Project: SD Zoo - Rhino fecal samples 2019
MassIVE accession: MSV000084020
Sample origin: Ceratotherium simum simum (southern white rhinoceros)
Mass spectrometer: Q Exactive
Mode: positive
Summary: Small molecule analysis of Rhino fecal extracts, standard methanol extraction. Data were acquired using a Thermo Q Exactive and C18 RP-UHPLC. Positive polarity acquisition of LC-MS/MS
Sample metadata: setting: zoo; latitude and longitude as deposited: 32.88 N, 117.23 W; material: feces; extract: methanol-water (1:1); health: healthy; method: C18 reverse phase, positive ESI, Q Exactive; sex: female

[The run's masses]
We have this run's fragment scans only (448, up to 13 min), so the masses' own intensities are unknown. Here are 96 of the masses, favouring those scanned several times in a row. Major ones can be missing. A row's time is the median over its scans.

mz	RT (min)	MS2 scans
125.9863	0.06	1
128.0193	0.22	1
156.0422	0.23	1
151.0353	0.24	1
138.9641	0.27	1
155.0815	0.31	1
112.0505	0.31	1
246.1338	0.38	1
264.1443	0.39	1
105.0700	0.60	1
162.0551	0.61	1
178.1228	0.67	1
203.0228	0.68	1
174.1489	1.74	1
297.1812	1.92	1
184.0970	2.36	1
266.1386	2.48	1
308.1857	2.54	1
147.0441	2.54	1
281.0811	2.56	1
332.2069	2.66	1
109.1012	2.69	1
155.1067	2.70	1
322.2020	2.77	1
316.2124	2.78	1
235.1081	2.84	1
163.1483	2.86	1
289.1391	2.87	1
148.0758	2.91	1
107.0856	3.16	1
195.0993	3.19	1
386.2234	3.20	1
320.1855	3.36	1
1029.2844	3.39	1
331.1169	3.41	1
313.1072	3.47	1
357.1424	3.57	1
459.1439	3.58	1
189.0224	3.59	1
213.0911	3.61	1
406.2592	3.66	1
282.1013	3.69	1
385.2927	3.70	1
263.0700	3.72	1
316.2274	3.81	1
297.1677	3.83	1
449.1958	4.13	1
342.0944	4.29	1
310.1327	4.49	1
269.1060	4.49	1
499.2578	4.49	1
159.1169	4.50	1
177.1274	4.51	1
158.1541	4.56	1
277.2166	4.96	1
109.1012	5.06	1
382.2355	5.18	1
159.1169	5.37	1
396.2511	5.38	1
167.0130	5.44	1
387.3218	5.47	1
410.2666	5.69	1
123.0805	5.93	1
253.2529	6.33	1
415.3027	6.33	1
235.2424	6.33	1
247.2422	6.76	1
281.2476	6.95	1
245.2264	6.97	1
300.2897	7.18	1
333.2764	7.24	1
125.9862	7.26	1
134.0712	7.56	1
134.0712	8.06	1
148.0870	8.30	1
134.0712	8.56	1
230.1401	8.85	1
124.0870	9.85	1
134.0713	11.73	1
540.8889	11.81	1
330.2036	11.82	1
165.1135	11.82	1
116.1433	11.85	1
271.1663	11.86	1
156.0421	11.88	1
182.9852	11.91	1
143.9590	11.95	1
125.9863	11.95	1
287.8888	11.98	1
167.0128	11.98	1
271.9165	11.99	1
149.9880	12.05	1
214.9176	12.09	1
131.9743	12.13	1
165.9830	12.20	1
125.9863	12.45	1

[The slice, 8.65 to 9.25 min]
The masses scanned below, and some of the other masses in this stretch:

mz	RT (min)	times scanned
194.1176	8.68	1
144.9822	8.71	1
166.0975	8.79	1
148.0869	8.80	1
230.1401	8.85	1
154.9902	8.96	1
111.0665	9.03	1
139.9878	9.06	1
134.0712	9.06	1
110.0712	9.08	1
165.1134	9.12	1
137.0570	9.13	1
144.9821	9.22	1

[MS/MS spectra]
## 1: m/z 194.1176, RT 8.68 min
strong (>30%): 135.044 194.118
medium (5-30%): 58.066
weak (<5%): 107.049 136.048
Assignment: Tentatively (4-carboxyphenyl)methyl-trimethylazanium, C[N+](C)(C)Cc1ccc(C(=O)O)cc1 (C11H16NO2, [M]+).
Structure candidates for C11H16NO2 [M]+, most likely first:
  0.58 (4-carboxyphenyl)methyl-trimethylazanium, C[N+](C)(C)Cc1ccc(C(=O)O)cc1
  0.06 (3-carboxyphenyl)methyl-trimethylazanium, C[N+](C)(C)Cc1cccc(C(=O)O)c1
  0.36 other
Annotated peaks:
  58.066 = C3H8N+
  107.049 = C7H7O+ loss of C4H9NO
  135.044 = C8H7O2+ loss of C3H9N
  194.118 = C11H16NO2+ (precursor)

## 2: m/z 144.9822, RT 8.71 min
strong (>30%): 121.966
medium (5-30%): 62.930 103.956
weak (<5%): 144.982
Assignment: Reads as inorganic or metal-containing ion.

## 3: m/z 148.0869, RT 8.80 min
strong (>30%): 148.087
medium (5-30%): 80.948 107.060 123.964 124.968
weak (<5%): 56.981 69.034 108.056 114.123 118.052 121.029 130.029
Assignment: The ion is C8H10N3+. This scan alone may not settle the call.

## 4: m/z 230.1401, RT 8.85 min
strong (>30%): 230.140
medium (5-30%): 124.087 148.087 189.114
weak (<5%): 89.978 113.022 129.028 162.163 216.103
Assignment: Best ion formula, uncertain: C12H16N5+.
Annotated peaks:
  124.087 = C6H10N3+
  148.087 = C8H10N3+ loss of C4H6N2
  189.114 = C10H13N4+ loss of C2H3N
  230.140 = C12H16N5+ (precursor)

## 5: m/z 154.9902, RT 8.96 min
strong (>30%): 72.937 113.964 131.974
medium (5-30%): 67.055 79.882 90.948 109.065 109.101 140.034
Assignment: Reads as inorganic or metal-containing ion.

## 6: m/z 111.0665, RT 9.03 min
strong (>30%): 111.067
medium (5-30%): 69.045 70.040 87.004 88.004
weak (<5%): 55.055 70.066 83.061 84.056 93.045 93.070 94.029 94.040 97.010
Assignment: The ion is C4H7N4+.

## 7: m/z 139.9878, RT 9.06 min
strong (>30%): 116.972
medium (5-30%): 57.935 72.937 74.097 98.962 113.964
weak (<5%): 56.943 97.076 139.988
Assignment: Reads as inorganic or metal-containing ion.

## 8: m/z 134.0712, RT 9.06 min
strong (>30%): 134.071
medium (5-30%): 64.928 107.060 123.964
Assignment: The ion is C7H8N3+.

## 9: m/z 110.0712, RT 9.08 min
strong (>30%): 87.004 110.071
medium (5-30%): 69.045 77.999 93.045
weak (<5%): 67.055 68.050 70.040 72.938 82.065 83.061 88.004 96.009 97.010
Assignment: Likely formula C5H7N3 ([M+H]+, ion C5H8N3+).

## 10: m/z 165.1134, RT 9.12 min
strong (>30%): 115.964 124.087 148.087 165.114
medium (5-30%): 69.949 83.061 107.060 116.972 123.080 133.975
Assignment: Best ion formula, uncertain: C8H13N4+.
Annotated peaks:
  83.061 = C4H7N2+ loss of C4H6N2
  107.060 = C6H7N2+ loss of C2H6N2
  124.087 = C6H10N3+ loss of C2H3N
  148.087 = C8H10N3+ loss of NH3
  165.114 = C8H13N4+ (precursor)

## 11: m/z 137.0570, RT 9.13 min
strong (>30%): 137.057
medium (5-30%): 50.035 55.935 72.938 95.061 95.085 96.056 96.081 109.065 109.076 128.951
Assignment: Best ion formula, uncertain: C6H10NaO2+. Possibly formed in the source.

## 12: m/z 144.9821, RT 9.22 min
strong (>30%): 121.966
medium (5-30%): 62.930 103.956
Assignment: Reads as inorganic or metal-containing ion.

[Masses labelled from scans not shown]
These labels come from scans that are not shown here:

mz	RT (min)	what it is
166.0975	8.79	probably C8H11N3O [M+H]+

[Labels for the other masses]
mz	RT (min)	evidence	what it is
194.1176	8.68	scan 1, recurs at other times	tentatively (4-carboxyphenyl)methyl-trimethylazanium, C11H16NO2 [M]+, usually a lab contaminant (perhaps background, or a peak's tail)
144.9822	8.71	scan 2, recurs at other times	probably an inorganic or metal-containing ion (perhaps background, or a peak's tail)
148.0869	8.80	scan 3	probably C8H10N3+
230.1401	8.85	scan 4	tentatively C12H16N5+
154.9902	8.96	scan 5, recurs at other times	probably an inorganic or metal-containing ion (perhaps background, or a peak's tail)
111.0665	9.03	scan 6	probably C4H7N4+
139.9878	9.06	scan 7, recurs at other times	probably an inorganic or metal-containing ion (perhaps background, or a peak's tail)
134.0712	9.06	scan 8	probably C7H8N3+
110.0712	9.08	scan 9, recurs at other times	probably C5H7N3 [M+H]+ (perhaps background, or a peak's tail)
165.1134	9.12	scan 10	tentatively C8H13N4+
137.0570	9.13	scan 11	tentatively C6H10NaO2+
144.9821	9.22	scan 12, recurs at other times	probably an inorganic or metal-containing ion (perhaps background, or a peak's tail)